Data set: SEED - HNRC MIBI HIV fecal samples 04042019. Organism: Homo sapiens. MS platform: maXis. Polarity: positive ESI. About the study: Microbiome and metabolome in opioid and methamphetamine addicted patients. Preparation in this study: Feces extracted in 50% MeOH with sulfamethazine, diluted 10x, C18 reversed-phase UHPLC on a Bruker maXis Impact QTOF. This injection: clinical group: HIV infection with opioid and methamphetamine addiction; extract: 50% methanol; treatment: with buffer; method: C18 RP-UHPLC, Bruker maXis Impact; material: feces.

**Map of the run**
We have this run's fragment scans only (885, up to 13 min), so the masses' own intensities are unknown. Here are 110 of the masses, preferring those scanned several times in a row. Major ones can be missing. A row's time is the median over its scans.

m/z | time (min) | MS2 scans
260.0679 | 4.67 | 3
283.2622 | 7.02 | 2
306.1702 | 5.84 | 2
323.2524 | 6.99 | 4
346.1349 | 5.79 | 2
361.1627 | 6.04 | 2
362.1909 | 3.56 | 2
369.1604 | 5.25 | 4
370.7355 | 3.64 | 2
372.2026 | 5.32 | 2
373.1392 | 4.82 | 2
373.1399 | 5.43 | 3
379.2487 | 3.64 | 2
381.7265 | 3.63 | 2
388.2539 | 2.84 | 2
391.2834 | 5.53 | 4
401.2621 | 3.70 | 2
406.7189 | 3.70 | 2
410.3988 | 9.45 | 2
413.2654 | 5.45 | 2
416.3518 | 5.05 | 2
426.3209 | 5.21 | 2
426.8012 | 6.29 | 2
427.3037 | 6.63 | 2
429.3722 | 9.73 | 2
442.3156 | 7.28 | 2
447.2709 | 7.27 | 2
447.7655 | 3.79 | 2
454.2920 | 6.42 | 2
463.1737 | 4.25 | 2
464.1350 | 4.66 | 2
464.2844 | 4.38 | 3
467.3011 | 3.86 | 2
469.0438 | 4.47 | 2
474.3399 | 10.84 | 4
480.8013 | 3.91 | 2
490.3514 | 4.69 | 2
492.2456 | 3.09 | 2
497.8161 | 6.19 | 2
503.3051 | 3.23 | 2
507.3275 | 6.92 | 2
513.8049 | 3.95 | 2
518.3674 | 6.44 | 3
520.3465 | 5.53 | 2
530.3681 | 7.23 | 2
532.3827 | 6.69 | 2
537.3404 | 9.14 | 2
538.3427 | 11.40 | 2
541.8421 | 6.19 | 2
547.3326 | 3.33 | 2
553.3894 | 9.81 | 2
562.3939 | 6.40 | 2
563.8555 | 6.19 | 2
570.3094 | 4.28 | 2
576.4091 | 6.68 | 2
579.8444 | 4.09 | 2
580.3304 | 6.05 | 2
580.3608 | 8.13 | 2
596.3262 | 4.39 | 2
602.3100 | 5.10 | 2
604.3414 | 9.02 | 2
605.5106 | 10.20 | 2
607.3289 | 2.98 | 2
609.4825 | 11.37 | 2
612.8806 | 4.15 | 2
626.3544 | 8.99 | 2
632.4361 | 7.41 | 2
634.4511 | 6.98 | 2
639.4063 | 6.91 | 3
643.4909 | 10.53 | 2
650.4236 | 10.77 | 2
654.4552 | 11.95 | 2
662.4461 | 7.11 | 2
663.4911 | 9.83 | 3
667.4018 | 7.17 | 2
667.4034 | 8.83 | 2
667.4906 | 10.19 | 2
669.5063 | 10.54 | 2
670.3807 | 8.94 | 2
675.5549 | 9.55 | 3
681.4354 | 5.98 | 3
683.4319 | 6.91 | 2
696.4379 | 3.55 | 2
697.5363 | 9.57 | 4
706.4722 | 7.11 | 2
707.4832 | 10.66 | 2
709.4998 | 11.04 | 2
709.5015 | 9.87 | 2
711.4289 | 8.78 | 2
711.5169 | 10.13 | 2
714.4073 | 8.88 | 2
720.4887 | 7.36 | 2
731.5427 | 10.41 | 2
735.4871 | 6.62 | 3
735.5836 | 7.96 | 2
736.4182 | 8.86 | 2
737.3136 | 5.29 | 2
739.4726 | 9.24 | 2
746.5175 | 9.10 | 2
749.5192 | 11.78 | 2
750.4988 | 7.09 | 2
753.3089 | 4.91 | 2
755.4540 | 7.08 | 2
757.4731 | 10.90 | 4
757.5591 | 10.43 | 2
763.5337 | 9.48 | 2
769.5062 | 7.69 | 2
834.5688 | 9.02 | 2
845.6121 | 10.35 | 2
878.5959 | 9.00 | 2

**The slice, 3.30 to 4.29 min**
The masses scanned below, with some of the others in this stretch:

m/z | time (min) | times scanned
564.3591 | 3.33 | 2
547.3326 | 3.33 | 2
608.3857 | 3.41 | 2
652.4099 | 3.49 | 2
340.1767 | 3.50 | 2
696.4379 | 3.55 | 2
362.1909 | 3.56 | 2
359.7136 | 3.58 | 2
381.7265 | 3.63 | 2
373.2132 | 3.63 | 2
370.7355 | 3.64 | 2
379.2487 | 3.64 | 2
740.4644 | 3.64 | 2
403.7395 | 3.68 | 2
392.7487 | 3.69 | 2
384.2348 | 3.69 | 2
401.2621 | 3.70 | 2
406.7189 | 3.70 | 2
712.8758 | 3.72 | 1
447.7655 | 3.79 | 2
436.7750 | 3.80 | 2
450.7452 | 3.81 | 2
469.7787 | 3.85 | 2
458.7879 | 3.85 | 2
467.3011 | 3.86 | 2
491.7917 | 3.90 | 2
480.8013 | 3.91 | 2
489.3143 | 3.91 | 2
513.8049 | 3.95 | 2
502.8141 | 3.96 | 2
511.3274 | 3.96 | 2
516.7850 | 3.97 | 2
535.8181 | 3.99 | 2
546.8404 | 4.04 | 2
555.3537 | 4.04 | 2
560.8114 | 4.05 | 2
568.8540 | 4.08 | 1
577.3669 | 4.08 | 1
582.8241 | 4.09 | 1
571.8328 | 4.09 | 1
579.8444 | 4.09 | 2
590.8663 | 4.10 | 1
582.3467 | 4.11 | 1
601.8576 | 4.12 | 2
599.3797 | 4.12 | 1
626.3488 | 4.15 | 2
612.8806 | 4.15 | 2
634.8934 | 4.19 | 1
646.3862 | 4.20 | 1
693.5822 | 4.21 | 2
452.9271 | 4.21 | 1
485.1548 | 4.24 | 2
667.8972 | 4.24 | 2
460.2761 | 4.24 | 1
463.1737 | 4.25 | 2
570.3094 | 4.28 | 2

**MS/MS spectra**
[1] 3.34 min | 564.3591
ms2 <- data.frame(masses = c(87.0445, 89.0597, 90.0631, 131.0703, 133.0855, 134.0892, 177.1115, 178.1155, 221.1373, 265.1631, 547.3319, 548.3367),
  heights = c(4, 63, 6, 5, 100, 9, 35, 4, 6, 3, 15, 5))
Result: Fragment formulas: 547.3319 C24H51O13+, 177.1115 C8H17O4+, 133.0855 C6H13O3+, 89.0597 C4H9O2+. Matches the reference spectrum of dodecaethylene glycol. Formula C24H50O13, ion [M+NH4]+, structure OCCOCCOCCOCCOCCOCCOCCOCCOCCOCCOCCOCCO. (Organic oxygen compounds / Organooxygen compounds)

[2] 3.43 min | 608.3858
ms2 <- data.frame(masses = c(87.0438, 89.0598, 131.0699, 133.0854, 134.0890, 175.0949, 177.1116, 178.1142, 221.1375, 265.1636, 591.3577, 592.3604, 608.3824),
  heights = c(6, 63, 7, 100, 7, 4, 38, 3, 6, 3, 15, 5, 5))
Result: Putatively HO-PEG13-OH (C26H54O14, [M+NH4]+): C(CO)OCCOCCOCCOCCOCCOCCOCCOCCOCCOCCOCCOCCO

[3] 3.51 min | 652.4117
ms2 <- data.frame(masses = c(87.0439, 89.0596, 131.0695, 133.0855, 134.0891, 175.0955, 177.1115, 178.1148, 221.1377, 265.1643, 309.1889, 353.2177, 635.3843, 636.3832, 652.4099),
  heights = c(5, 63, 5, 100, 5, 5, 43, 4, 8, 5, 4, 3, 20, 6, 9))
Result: Assigned ions: 221.1377 C10H21O5+, 177.1115 C8H17O4+, 133.0855 C6H13O3+, 131.0695 C6H11O3+, 89.0596 C4H9O2+, 87.0439 C4H7O2+. [M+NH4]+ of C28H58O15. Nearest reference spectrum HO-PEG14-OH, OCCOCCOCCOCCOCCOCCOCCOCCOCCOCCOCCOCCOCCOCCO; the fit is partial, so an isomer is as likely.

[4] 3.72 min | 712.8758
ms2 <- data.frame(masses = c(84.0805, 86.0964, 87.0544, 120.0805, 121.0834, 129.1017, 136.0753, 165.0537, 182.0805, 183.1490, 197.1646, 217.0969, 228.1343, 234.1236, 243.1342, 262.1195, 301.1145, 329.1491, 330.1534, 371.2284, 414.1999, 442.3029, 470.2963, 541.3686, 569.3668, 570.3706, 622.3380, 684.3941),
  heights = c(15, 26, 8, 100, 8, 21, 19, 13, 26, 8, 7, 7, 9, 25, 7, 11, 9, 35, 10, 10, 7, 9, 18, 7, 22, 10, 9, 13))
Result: Low-mass fragments fit 136.0753 C8H10NO+, 120.0805 C8H10N+, 87.0544 C3H7N2O+, 86.0964 C5H12N+, 84.0805 C5H10N+. No confident formula. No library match.

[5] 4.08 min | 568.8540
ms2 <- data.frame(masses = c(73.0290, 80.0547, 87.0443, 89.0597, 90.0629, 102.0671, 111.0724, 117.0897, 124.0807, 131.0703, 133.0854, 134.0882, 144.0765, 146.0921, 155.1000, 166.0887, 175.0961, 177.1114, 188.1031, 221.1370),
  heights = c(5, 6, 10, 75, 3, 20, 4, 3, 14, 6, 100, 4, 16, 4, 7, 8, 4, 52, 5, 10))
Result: Low-mass fragments fit 131.0703 C6H11O3+, 89.0597 C4H9O2+, 87.0443 C4H7O2+, 73.0290 C3H5O2+. No confident formula. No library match.

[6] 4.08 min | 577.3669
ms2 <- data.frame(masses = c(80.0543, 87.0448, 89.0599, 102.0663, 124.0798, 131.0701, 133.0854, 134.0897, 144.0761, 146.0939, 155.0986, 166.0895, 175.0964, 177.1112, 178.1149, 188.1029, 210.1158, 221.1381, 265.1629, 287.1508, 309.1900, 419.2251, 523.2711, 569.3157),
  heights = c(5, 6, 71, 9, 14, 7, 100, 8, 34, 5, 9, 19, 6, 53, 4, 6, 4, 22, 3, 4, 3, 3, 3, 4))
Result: Low-mass fragments fit 144.0761 C5H10N3O2+, 131.0701 C6H11O3+, 89.0599 C4H9O2+. No confident formula. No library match.

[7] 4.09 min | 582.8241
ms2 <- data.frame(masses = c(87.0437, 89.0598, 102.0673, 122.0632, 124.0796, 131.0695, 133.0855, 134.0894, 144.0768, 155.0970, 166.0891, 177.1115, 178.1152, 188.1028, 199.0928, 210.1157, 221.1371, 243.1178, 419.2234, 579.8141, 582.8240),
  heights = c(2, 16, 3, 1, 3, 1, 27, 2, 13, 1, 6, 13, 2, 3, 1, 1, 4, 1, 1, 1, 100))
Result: Low-mass fragments fit 133.0855 C6H13O3+, 89.0598 C4H9O2+, 87.0437 C4H7O2+. No confident formula. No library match.

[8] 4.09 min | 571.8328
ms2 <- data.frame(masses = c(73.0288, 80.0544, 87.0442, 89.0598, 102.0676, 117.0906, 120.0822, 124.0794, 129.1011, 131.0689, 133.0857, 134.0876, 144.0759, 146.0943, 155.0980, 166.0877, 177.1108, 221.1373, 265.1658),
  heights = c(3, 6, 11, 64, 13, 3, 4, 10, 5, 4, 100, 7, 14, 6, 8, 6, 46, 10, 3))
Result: Low-mass fragments fit 144.0759 C5H10N3O2+, 133.0857 C6H13O3+, 89.0598 C4H9O2+, 87.0442 C4H7O2+. No confident formula. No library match.

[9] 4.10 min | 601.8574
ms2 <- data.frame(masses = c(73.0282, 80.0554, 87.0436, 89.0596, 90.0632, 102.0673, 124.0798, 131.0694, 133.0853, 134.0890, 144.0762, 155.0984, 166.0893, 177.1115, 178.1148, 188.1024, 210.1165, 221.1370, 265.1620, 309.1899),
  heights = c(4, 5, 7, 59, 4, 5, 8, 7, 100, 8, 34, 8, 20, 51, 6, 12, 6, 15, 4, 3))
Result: Low-mass fragments fit 89.0596 C4H9O2+, 87.0436 C4H7O2+. No confident formula. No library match.

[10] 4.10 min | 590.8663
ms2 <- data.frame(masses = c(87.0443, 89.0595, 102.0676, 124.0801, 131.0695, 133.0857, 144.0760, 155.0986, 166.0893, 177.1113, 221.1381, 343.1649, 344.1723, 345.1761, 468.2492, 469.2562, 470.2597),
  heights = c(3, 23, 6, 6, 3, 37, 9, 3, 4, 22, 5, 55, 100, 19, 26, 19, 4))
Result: Low-mass fragments fit 144.0760 C5H10N3O2+, 133.0857 C6H13O3+, 89.0595 C4H9O2+. No confident formula. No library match.

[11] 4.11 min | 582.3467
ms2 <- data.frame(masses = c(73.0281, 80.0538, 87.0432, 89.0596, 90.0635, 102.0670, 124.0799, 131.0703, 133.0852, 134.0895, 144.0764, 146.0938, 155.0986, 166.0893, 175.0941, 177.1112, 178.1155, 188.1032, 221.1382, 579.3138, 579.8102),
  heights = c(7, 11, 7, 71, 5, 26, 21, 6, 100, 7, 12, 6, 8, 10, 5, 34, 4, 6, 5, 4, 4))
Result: Low-mass fragments fit 131.0703 C6H11O3+, 89.0596 C4H9O2+, 87.0432 C4H7O2+, 73.0281 C3H5O2+. No confident formula. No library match.

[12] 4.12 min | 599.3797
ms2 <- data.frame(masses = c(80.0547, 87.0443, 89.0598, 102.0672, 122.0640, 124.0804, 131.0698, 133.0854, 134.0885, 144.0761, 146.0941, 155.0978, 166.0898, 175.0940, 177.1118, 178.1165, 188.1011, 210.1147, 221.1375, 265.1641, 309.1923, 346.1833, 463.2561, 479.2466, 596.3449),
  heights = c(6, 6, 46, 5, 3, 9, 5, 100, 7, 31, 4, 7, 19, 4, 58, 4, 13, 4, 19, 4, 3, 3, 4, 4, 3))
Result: Low-mass fragments fit 144.0761 C5H10N3O2+, 89.0598 C4H9O2+, 87.0443 C4H7O2+. No confident formula. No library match.

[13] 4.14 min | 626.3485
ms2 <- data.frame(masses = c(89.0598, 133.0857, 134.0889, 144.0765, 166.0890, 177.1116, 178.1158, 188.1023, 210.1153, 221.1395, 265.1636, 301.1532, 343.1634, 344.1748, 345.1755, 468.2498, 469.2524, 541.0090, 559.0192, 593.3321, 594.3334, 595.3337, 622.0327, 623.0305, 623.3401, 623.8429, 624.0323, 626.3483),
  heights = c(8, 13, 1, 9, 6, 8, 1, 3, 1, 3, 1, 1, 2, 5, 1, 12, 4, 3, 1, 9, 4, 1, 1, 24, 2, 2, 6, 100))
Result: Best ion formula, uncertain: C32H52NO11+. This scan alone may not settle the call.

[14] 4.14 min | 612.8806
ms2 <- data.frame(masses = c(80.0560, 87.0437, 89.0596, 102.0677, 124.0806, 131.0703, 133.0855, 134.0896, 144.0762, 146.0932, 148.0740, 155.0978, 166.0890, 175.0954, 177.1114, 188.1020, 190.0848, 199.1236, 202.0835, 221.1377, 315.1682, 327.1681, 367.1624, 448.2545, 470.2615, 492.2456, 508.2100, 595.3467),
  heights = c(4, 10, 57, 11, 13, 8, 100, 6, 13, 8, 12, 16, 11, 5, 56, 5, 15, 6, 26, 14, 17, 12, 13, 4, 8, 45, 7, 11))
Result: Low-mass fragments fit 133.0855 C6H13O3+, 131.0703 C6H11O3+, 89.0596 C4H9O2+, 87.0437 C4H7O2+. No confident formula. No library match.

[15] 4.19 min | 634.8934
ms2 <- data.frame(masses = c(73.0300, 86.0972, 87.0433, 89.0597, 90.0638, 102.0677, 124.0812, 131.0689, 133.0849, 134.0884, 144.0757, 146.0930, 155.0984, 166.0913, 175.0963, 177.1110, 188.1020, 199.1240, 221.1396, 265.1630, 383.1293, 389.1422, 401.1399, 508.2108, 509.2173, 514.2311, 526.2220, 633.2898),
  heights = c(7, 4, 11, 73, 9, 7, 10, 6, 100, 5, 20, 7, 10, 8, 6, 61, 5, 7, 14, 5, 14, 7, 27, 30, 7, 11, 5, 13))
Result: Low-mass fragments fit 144.0757 C5H10N3O2+, 89.0597 C4H9O2+, 87.0433 C4H7O2+. No confident formula. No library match.

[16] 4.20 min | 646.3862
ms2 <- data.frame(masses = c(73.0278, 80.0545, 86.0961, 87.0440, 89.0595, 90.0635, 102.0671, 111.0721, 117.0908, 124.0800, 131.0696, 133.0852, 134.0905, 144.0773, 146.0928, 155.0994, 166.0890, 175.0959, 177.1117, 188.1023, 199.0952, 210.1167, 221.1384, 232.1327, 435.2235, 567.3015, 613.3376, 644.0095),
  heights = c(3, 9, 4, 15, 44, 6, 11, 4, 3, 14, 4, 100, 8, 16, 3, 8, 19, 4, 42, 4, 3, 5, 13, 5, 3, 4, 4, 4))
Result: Low-mass fragments fit 89.0595 C4H9O2+, 87.0440 C4H7O2+. No confident formula. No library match.

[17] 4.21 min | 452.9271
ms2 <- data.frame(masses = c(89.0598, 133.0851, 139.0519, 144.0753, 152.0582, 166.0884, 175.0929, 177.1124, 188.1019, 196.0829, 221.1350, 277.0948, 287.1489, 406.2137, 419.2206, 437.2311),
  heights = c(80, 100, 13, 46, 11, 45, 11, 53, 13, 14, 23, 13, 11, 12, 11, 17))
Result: Low-mass fragments fit 144.0753 C5H10N3O2+, 89.0598 C4H9O2+. No confident formula. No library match.

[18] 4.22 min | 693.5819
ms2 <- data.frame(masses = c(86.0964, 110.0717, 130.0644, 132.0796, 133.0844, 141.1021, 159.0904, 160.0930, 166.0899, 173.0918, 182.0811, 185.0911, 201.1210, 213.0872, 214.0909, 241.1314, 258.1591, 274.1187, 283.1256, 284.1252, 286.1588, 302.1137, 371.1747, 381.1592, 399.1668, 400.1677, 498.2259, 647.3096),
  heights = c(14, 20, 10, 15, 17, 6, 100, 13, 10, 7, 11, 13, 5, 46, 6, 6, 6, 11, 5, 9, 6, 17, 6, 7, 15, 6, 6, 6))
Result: Low-mass fragments fit 159.0904 C10H11N2+, 141.1021 C7H13N2O+, 132.0796 C9H10N+, 130.0644 C9H8N+, 86.0964 C5H12N+. No confident formula. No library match.

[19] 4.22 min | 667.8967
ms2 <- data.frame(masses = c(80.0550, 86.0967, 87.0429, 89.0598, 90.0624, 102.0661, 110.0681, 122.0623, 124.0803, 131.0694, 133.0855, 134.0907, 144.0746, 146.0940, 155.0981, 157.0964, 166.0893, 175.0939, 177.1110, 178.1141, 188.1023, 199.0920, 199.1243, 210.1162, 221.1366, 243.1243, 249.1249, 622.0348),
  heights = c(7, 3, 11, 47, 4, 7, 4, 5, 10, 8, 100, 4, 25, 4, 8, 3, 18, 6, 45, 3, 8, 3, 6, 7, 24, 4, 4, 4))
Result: Low-mass fragments fit 133.0855 C6H13O3+, 89.0598 C4H9O2+, 87.0429 C4H7O2+. No confident formula. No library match.

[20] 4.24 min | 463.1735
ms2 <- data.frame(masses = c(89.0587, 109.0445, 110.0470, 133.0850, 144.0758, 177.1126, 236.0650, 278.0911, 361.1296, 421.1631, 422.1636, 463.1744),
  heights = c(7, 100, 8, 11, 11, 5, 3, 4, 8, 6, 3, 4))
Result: Assigned product ions: 361.1296 C17H18FN4O4+, 144.0758 C5H10N3O2+, 133.0850 C6H13O3+, 109.0445 C7H6F+. Likely CC(=O)NNC(=O)C(=O)NC(C)(C)c1nc(C(=O)NCc2ccc(F)cc2)c(O)c(=O)n1C (C20H23FN6O6, [M+H]+). Estimated probability 0.76.
Ranked candidates for C20H23FN6O6 [M+H]+: 0.76 CC(=O)NNC(=O)C(=O)NC(C)(C)c1nc(C(=O)NCc2ccc(F)cc2)c(O)c(=O)n1C; 0.24 something else

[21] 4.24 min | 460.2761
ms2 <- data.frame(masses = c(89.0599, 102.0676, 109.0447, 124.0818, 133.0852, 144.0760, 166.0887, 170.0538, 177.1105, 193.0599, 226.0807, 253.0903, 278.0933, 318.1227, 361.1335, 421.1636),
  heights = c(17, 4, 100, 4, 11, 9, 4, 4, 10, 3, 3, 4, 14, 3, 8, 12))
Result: Best ion formula, uncertain: C19H42NO11+. This scan alone may not settle the call. Much of the strong signal is not assigned to this ion.

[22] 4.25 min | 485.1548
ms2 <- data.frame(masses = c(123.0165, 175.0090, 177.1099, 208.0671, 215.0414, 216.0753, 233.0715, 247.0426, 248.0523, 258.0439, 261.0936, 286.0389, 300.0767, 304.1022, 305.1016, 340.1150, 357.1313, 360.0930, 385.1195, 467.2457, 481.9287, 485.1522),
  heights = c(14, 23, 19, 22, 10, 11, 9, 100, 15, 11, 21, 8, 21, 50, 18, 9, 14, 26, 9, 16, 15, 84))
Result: Elutes with scan 20, and the two masses fit one molecule, C20H23FN6O6, as [M+H]+ there and [M+Na]+ here. The ion is then C20H23FN6NaO6+.
Ranked candidates for C20H23FN6O6 [M+Na]+: 0.44 CC(=O)NNC(=O)C(=O)NC(C)(C)c1nc(C(=O)NCc2ccc(F)cc2)c(O)c(=O)n1C; 0.56 something else

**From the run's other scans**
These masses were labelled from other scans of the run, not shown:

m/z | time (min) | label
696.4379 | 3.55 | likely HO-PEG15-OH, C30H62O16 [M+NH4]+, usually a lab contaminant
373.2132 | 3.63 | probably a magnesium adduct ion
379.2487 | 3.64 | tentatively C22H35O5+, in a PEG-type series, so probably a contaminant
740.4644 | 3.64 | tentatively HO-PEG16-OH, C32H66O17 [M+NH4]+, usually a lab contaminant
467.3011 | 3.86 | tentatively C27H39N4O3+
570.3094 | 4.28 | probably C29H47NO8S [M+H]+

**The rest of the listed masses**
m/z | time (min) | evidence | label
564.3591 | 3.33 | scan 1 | putatively dodecaethylene glycol, C24H50O13 [M+NH4]+, usually a lab contaminant
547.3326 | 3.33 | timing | probably [M+H]+ of the molecule that gives 564.3591 (putatively dodecaethylene glycol), usually a lab contaminant
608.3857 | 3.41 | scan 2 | putatively HO-PEG13-OH, C26H54O14 [M+NH4]+, usually a lab contaminant
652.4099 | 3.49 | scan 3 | tentatively HO-PEG14-OH or an isomer, C28H58O15 [M+NH4]+, usually a lab contaminant
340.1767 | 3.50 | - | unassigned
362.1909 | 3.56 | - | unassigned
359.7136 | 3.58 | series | probably a PEG-type polymer or detergent, in a series with steps of C2H4O
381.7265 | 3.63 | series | probably a PEG-type polymer or detergent, in a series with steps of C2H4O
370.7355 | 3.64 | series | probably a PEG-type polymer or detergent, in a series with steps of C2H4O
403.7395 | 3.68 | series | probably a PEG-type polymer or detergent, in a series with steps of C2H4O
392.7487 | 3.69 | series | probably a PEG-type polymer or detergent, in a series with steps of C2H4O
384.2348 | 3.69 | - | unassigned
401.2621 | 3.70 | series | probably a PEG-type polymer or detergent, in a series with steps of C2H4O
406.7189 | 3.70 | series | probably a PEG-type polymer or detergent, in a series with steps of C2H4O
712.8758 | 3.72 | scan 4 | unassigned
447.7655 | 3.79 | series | probably a PEG-type polymer or detergent, in a series with steps of C2H4O
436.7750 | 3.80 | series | probably a PEG-type polymer or detergent, in a series with steps of C2H4O
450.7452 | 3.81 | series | probably a PEG-type polymer or detergent, in a series with steps of C2H4O
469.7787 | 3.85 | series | probably a PEG-type polymer or detergent, in a series with steps of C2H4O
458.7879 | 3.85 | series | probably a PEG-type polymer or detergent, in a series with steps of C2H4O
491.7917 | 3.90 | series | probably a PEG-type polymer or detergent, in a series with steps of C2H4O
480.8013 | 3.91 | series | probably a PEG-type polymer or detergent, in a series with steps of C2H4O
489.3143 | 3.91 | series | probably a PEG-type polymer or detergent, in a series with steps of C2H4O
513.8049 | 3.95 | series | probably a PEG-type polymer or detergent, in a series with steps of C2H4O
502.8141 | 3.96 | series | probably a PEG-type polymer or detergent, in a series with steps of C2H4O
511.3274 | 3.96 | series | probably a PEG-type polymer or detergent, in a series with steps of C2H4O
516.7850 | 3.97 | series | probably a PEG-type polymer or detergent, in a series with steps of C2H4O
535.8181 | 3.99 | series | probably a PEG-type polymer or detergent, in a series with steps of C2H4O
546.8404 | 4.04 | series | probably a PEG-type polymer or detergent, in a series with steps of C2H4O
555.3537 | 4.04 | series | probably a PEG-type polymer or detergent, in a series with steps of C2H4O
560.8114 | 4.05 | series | probably a PEG-type polymer or detergent, in a series with steps of C2H4O
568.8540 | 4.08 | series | probably a PEG-type polymer or detergent, in a series with steps of C2H4O
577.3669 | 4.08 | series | probably a PEG-type polymer or detergent, in a series with steps of C2H4O
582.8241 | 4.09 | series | probably a PEG-type polymer or detergent, in a series with steps of C2H4O
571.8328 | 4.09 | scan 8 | unassigned
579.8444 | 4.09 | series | probably a PEG-type polymer or detergent, in a series with steps of C2H4O
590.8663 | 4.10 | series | probably a PEG-type polymer or detergent, in a series with steps of C2H4O
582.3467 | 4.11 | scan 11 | unassigned
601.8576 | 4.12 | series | probably a PEG-type polymer or detergent, in a series with steps of C2H4O
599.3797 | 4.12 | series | probably a PEG-type polymer or detergent, in a series with steps of C2H4O
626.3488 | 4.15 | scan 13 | tentatively C32H52NO11+
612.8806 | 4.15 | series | probably a PEG-type polymer or detergent, in a series with steps of C2H4O
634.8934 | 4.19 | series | probably a PEG-type polymer or detergent, in a series with steps of C2H4O
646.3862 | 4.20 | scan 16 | unassigned
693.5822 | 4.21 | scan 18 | unassigned
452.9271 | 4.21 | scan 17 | unassigned
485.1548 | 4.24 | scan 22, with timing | probably [M+Na]+ of the molecule that gives 463.1737 (C20H23FN6O6)
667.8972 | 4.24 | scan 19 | unassigned
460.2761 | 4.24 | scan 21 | tentatively C19H42NO11+ (the spectrum may be mixed)
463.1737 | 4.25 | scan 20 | likely CC(=O)NNC(=O)C(=O)NC(C)(C)c1nc(C(=O)NCc2ccc(F)cc2)c(O)c(=O)n1C, C20H23FN6O6 [M+H]+

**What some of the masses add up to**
- At 3.33 min, 2 masses probably come from one molecule, putatively dodecaethylene glycol (C24H50O13), usually a lab contaminant: 564.3591 [M+NH4]+ and 547.3326 [M+H]+.
- At 4.25 min, 2 masses probably come from one molecule, likely CC(=O)NNC(=O)C(=O)NC(C)(C)c1nc(C(=O)NCc2ccc(F)cc2)c(O)c(=O)n1C (C20H23FN6O6): 463.1737 [M+H]+ and 485.1548 [M+Na]+.